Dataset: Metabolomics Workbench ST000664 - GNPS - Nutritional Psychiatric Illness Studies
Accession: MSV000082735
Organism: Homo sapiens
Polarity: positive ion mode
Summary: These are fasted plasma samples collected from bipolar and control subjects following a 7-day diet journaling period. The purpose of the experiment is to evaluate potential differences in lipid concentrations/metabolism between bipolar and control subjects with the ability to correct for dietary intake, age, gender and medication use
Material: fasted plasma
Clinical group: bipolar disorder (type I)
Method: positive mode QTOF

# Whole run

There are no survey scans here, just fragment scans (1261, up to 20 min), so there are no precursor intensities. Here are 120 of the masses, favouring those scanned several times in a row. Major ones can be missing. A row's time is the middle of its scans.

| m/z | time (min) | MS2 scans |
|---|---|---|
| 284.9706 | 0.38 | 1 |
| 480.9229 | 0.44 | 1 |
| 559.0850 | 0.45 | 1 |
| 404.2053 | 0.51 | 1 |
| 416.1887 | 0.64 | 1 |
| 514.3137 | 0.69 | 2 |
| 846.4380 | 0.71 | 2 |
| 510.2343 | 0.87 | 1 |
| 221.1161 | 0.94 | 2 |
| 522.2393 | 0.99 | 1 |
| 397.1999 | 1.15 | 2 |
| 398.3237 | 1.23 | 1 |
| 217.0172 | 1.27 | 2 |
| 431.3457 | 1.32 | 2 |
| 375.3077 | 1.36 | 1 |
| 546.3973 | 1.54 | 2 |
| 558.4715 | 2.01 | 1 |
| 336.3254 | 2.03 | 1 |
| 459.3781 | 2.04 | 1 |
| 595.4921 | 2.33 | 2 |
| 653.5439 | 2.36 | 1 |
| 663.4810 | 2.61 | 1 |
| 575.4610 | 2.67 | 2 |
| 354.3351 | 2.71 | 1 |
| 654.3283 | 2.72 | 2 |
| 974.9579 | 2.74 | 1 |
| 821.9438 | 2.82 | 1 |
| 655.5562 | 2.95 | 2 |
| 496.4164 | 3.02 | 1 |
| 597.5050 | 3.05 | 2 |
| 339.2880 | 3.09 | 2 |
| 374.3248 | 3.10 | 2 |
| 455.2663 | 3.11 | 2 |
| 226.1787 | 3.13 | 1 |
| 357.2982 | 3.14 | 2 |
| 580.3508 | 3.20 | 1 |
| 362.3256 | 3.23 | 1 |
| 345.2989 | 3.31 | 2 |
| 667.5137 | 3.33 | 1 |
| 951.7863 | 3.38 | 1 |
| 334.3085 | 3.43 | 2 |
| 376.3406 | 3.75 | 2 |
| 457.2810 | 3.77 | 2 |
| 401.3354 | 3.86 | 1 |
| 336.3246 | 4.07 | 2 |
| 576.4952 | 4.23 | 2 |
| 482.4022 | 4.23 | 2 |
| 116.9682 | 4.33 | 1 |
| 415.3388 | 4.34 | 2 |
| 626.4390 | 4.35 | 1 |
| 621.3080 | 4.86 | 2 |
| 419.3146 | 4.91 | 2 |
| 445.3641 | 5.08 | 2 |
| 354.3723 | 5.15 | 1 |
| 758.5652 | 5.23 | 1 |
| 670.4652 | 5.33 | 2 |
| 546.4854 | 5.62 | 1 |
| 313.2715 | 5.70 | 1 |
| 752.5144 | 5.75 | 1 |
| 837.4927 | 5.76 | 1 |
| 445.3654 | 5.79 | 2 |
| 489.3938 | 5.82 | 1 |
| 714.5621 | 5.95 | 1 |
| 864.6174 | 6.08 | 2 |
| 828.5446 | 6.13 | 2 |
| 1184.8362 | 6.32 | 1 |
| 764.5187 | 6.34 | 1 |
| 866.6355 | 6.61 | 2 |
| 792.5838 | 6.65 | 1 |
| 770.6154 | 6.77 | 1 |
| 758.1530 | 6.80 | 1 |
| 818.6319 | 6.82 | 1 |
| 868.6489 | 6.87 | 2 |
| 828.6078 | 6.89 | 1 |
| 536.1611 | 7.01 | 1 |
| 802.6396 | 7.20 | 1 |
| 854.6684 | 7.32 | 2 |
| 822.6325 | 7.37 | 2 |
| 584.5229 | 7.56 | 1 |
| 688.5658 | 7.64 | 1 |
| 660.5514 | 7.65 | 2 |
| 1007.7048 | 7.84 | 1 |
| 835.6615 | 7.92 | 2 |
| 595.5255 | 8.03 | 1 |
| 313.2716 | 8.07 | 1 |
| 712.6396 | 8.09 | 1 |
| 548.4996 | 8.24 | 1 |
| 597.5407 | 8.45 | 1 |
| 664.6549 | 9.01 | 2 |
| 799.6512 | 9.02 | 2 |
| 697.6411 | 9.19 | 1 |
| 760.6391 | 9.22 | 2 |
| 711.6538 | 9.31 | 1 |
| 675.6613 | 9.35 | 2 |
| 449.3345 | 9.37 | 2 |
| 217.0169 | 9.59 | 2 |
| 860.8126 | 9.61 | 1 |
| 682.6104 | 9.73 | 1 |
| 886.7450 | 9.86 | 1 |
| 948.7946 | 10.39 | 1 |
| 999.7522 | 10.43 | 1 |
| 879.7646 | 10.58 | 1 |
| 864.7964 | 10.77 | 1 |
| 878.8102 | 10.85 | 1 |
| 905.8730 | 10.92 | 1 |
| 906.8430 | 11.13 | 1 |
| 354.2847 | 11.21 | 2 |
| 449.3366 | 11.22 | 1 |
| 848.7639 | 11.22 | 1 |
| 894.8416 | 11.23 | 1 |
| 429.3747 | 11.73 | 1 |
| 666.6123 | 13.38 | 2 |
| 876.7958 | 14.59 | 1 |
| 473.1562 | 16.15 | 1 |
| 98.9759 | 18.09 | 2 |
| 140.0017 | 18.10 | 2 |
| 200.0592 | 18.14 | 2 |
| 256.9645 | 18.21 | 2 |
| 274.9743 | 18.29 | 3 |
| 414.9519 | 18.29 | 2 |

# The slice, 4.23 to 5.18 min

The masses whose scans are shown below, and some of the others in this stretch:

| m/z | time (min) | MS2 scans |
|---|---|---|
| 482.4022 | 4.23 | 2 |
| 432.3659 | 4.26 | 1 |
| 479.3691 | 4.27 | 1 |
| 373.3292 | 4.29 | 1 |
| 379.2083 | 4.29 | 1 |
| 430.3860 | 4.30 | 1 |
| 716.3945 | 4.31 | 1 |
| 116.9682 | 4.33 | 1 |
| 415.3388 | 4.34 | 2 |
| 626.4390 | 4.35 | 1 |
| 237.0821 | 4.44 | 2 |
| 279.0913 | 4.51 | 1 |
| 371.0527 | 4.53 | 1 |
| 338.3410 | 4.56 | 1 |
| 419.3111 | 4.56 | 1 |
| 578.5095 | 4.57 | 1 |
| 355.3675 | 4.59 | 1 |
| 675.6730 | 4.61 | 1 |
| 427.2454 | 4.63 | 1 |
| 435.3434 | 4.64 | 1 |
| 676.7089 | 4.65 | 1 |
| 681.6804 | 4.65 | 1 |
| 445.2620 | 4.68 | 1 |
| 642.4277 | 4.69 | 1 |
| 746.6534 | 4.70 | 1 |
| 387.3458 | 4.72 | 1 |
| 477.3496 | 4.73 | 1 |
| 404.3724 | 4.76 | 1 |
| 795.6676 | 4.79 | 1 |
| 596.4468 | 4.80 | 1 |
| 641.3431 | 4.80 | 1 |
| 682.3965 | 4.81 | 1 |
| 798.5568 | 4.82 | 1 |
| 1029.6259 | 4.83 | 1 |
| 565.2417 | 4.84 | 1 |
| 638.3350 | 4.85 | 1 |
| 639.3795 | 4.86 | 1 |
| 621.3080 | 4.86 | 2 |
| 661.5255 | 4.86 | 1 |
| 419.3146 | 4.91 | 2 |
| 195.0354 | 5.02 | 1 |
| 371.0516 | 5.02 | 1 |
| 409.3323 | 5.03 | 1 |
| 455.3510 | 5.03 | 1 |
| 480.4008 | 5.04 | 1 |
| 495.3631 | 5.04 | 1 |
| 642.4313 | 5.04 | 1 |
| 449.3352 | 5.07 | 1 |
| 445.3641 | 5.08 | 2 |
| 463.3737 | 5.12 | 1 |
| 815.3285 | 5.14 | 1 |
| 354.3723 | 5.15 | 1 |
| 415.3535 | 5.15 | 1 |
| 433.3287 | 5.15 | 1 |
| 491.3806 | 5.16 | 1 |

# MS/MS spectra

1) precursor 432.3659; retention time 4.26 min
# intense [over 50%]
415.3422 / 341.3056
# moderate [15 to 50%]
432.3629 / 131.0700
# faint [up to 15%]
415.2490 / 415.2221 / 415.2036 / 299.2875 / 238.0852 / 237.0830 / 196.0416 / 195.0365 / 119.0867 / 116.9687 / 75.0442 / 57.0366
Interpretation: Tentative composition C24H50NO5+.
Peaks:
- m/z 75.0442 C3H7O2+
- m/z 131.0700 C6H11O3+
- m/z 341.3056 C21H41O3+ loss of C3H9NO2
- m/z 415.3422 C24H47O5+ loss of NH3

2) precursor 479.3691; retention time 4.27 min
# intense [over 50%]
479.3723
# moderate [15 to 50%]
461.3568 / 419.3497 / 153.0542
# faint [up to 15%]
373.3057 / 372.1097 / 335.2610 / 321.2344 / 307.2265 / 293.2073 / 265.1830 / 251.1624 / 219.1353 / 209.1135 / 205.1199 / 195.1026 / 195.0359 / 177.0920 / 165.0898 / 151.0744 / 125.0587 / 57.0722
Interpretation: Tentative composition C29H51O5+. A better scan would help confirm this. Estimated probability 0.70.
Peaks:
- m/z 125.0587 C7H9O2+
- m/z 153.0542 C8H9O3+
- m/z 177.0920 C11H13O2+
- m/z 195.1026 C11H15O3+
- m/z 307.2265 C19H31O3+
- m/z 419.3497 C27H47O3+ loss of C2H4O2
- m/z 479.3723 C29H51O5+ (precursor)
Ranked candidates for C29H50O5 [M+H]+:
- Cc1c(C)c2c(c(C)c1O)CCC(C)(CCCC(CO)CCCC(CO)CCCC(C)CO)O2 8%
- Homocastasterone, CCC(C(C)C)C(O)C(O)C(C)C1CCC2C3CC(=O)C4CC(O)C(O)CC4(C)C3CCC12C 7%
- CCC(O)C(O)CCC(C)(O)CCCC(C)CCCC1(C)CCc2c(C)c(O)c(C)c(C)c2O1 5%
- none of these 80%

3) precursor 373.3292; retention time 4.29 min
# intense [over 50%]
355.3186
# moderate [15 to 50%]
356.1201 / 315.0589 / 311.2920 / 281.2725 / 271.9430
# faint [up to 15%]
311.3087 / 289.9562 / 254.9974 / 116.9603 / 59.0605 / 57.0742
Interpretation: Ion formula C22H45O4+; adduct and structure open. A better scan would help confirm this.

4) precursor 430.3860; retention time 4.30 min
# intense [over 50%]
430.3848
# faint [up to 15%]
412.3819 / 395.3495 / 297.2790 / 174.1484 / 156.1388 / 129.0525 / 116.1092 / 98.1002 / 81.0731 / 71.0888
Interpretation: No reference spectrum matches. Tentative formulas, best first: C25H52NO4+ 0.79. Assuming C25H52NO4+: fragment formulas: 412.3819 C25H50NO3+, 297.2790 C19H37O2+, 174.1484 C9H20NO2+, 156.1388 C9H18NO+.

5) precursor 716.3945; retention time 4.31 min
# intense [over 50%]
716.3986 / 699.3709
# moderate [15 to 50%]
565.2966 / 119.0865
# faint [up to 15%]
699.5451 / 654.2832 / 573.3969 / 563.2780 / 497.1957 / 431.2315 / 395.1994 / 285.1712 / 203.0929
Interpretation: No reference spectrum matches. No confident formula. Mass differences fit NH3 to 699.3709. By mass alone: 119.0865 C9H11+.

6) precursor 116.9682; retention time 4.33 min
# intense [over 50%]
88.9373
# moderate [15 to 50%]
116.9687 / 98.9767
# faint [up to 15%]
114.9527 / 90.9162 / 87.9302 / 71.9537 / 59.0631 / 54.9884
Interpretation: Likely inorganic or metal-containing ion. Estimated probability 0.80.

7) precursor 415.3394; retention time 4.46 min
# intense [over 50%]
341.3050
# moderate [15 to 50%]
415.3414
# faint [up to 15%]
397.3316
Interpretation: C24H47O5+; most likely C24H46O5 as [M+H]+. No structure assigned. Estimated probability 0.89. Class: Glycerolipids. A better scan would help confirm this.
Peaks:
- m/z 341.3050 C21H41O3+ loss of C3H6O2
- m/z 397.3316 C24H45O4+ loss of H2O
- m/z 415.3414 C24H47O5+ (precursor)

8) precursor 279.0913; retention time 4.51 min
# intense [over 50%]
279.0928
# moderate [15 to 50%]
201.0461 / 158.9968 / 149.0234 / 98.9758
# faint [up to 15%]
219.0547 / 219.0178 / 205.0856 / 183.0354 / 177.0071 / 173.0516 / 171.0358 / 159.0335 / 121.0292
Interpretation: [M+H]+ of C18H15OP: Triphenylphosphine oxide, O=P(c1ccccc1)(c1ccccc1)c1ccccc1, or an isomer much like it.

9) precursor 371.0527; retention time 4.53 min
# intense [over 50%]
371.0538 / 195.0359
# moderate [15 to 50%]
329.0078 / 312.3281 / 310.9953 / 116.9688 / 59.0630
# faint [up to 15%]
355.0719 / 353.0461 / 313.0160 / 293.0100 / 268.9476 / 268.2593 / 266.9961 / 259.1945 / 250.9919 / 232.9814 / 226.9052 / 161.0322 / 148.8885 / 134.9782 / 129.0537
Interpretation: Likely metal adduct ion. A better scan would help confirm this. Estimated probability 0.72.

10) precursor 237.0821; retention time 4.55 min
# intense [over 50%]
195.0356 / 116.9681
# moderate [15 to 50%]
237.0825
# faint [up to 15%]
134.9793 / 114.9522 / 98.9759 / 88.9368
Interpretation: Likely inorganic or metal-containing ion. Estimated probability 0.93.

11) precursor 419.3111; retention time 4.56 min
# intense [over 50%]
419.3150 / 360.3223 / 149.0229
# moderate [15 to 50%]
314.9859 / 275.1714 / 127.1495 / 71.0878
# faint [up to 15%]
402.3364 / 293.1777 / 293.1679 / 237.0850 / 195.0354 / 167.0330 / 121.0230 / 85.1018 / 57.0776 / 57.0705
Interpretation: Ion formula C26H43O4+; adduct and structure open. A better scan would help confirm this.

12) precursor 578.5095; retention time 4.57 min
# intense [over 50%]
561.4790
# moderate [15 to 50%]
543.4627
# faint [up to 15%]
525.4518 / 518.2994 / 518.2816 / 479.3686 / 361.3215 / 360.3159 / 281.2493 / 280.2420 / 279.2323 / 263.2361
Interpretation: Tentative composition C36H68NO4+. A better scan would help confirm this.

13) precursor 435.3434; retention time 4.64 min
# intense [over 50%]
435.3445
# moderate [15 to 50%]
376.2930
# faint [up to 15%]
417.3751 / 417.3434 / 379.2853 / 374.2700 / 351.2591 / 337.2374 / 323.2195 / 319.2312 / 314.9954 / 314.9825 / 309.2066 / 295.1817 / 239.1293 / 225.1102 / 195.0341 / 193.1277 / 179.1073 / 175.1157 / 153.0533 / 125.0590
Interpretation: Ion formula C27H47O4+; adduct and structure open. A better scan would help confirm this.

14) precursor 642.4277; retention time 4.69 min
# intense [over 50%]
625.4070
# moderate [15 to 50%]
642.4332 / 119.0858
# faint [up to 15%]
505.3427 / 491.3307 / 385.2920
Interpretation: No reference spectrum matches. No confident formula. Mass differences fit NH3 to 625.4070. By mass alone: 119.0858 C9H11+.

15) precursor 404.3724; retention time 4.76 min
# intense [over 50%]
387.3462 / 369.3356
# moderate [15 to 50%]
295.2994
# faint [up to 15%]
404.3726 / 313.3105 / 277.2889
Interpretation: A weak lead: MG 20:0, C23H46O4, [M+NH4]+. Estimated probability 0.52.
Peaks:
- m/z 295.2994 C20H39O+
- m/z 313.3105 C20H41O2+ loss of C3H9NO2
- m/z 369.3356 C23H45O3+ loss of H2O + NH3
- m/z 387.3462 C23H47O4+ loss of NH3
- m/z 404.3726 C23H50NO4+ (precursor)

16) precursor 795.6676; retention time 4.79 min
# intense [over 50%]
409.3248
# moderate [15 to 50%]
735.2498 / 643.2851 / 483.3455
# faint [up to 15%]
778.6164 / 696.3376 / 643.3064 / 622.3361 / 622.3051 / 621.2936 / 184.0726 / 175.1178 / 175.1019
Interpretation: Comes out with scan 15, and the two masses fit one molecule, C23H46O4, as [M+NH4]+ there and [2M+Na]+ here. That would make the ion C46H92NaO8+.

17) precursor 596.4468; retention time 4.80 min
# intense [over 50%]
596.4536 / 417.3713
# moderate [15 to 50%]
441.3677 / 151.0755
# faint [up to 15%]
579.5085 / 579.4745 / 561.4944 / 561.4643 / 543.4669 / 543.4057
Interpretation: C34H62NO7+; most likely C34H58O7 as [M+NH4]+. No structure assigned. Estimated probability 0.96. Class: Prenol lipids.
Peaks:
- m/z 151.0755 C9H11O2+
- m/z 417.3713 C28H49O2+
- m/z 543.4057 C34H55O5+ loss of 2 H2O + NH3
- m/z 596.4536 C34H62NO7+ (precursor)
Ranked candidates for C34H58O7 [M+NH4]+:
- Cc1c(OC2OC(CO)C(O)C(O)C2O)cc2c(c1C)OC(C)(CCCC(C)CCCC(C)CCCC(C)C)CC2 (in silico) 8%
- Cc1c(C)c2c(c(C3OC(CO)C(O)C(O)C3O)c1O)CCC(C)(CCCC(C)CCCC(C)CCCC(C)C)O2 5%
- none of these 87%

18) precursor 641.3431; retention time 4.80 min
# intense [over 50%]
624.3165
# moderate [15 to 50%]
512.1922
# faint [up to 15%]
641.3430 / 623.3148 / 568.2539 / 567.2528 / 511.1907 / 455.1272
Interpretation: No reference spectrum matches. Tentative formulas, best first: C39H46N4NaO3+ 0.13.

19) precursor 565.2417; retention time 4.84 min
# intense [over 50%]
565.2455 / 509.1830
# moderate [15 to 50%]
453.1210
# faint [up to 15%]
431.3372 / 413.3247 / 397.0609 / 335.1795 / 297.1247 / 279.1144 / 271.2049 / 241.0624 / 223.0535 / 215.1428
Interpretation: Tentative composition C29H43O7P2+. Estimated probability 0.58.
Peaks:
- m/z 215.1428 C15H19O+
- m/z 271.2049 C19H27O+
- m/z 279.1144 C15H20O3P+
- m/z 397.0609 C17H19O7P2+
- m/z 453.1210 C21H27O7P2+
- m/z 509.1830 C25H35O7P2+ loss of C4H8
- m/z 565.2455 C29H43O7P2+ (precursor)

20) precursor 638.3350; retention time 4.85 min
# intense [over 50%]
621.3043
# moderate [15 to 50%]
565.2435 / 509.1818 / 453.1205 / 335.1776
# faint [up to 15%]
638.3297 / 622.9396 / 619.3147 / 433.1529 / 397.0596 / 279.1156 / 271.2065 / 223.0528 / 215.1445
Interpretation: Tentative composition C33H54NO7P2+. Another ion of the same compound would help confirm this.

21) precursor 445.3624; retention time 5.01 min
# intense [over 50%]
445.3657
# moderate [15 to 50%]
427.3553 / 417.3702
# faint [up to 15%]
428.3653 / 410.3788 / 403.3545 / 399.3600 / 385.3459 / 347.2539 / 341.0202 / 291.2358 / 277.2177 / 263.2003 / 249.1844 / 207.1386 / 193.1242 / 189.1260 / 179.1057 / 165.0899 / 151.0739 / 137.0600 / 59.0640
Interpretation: Ion formula C29H49O3+; adduct and structure open.

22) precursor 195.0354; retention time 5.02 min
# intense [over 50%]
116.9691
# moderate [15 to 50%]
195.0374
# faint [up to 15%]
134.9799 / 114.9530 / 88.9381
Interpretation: Likely inorganic or metal-containing ion. Estimated probability 0.80.

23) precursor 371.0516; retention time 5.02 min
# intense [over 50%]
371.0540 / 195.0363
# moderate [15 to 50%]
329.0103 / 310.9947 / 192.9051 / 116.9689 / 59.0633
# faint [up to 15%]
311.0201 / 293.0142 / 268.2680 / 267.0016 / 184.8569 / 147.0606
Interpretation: Likely metal adduct ion. A better scan would help confirm this. Estimated probability 0.75.

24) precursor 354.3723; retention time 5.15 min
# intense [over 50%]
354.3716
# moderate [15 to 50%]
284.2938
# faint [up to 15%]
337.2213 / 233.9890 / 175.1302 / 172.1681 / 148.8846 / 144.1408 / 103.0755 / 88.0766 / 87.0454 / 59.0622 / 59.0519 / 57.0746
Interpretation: C23H48NO+; most likely C23H47NO as [M+H]+. No structure assigned. Estimated probability 0.93.
Peaks:
- m/z 88.0766 C4H10NO+
- m/z 284.2938 C18H38NO+ loss of C5H10
- m/z 354.3716 C23H48NO+ (precursor)
Ranked candidates for C23H47NO [M+H]+:
- CCCCCCCCCCCCCCCCCC(=O)NCC(C)CC (in silico) 6%
- N-(3-methylbutyl)octadecanamide, CCCCCCCCCCCCCCCCCC(=O)NCCC(C)C 5%
- none of these 89%

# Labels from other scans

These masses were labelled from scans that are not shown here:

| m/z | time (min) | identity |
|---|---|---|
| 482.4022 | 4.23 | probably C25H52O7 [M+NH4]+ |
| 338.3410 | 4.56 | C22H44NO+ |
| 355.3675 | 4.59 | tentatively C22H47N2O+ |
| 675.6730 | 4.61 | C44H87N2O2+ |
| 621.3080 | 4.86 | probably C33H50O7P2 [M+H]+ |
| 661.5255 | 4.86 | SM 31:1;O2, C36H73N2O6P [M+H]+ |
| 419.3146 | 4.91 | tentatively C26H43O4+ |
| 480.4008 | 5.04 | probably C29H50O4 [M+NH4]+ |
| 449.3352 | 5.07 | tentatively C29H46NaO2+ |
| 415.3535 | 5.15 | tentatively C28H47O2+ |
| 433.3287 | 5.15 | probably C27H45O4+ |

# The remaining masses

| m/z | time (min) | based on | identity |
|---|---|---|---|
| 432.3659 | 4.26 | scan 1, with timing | probably [M+NH4]+ of the molecule that gives 415.3388 (C24H46O5) |
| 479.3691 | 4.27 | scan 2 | tentatively C29H51O5+ |
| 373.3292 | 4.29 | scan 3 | probably C22H45O4+ |
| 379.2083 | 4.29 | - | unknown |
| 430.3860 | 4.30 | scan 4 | unknown |
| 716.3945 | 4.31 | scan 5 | unknown |
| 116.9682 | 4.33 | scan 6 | probably an inorganic or metal-containing ion |
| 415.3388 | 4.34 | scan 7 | probably C24H46O5 [M+H]+ |
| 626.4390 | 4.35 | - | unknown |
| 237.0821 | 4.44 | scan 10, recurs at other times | probably an inorganic or metal-containing ion (perhaps background, or a peak's tail) |
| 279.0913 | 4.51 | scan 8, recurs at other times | likely Triphenylphosphine oxide or an isomer, C18H15OP [M+H]+, usually a lab contaminant (perhaps background, or a peak's tail) |
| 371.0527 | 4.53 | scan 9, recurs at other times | probably a metal adduct ion (perhaps background, or a peak's tail) |
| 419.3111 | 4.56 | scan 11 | probably C26H43O4+ |
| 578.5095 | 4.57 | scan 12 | tentatively C36H68NO4+ |
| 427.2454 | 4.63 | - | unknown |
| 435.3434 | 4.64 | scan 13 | probably C27H47O4+ |
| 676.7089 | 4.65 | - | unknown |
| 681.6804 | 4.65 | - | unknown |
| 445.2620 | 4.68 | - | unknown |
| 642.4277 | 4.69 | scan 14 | unknown |
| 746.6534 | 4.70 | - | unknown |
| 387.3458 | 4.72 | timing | probably [M+H]+ of the molecule that gives 404.3724 (tentatively MG 20:0) |
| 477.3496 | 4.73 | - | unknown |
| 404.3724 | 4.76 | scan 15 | tentatively MG 20:0, C23H46O4 [M+NH4]+ |
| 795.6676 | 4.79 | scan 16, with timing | probably [2M+Na]+ of the molecule that gives 404.3724 (tentatively MG 20:0) |
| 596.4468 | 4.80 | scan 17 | probably C34H58O7 [M+NH4]+ |
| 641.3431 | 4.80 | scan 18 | unknown |
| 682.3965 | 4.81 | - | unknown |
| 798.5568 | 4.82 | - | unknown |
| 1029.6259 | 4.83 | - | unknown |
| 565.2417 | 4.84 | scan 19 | tentatively C29H43O7P2+ |
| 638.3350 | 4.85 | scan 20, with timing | probably [M+NH4]+ of the molecule that gives 621.3080 (C33H50O7P2) |
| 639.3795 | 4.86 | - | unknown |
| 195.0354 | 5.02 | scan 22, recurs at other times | probably an inorganic or metal-containing ion (perhaps background, or a peak's tail) |
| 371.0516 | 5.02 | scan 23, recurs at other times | probably a metal adduct ion (perhaps background, or a peak's tail) |
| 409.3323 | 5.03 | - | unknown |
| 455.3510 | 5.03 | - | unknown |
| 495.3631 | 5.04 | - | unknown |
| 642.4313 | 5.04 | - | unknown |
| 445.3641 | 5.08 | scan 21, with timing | probably [M+H-H2O]+ of the molecule that gives 480.4008 (C29H50O4) |
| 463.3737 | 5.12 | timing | probably [M+H]+ of the molecule that gives 480.4008 (C29H50O4) |
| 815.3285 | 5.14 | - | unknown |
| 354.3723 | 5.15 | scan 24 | probably C23H47NO [M+H]+ |
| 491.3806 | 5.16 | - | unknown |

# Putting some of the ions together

- At 4.34 min, 2 masses probably come from one molecule, C24H46O5: 415.3388 [M+H]+ and 432.3659 [M+NH4]+.
- At 4.76 min, 3 masses probably come from one molecule, tentatively MG 20:0 (C23H46O4): 404.3724 [M+NH4]+, 387.3458 [M+H]+ and 795.6676 [2M+Na]+.
- At 4.86 min, 2 masses probably come from one molecule, C33H50O7P2: 621.3080 [M+H]+ and 638.3350 [M+NH4]+.
- At 5.04 min, 3 masses probably come from one molecule, C29H50O4: 480.4008 [M+NH4]+, 463.3737 [M+H]+ and 445.3641 [M+H-H2O]+.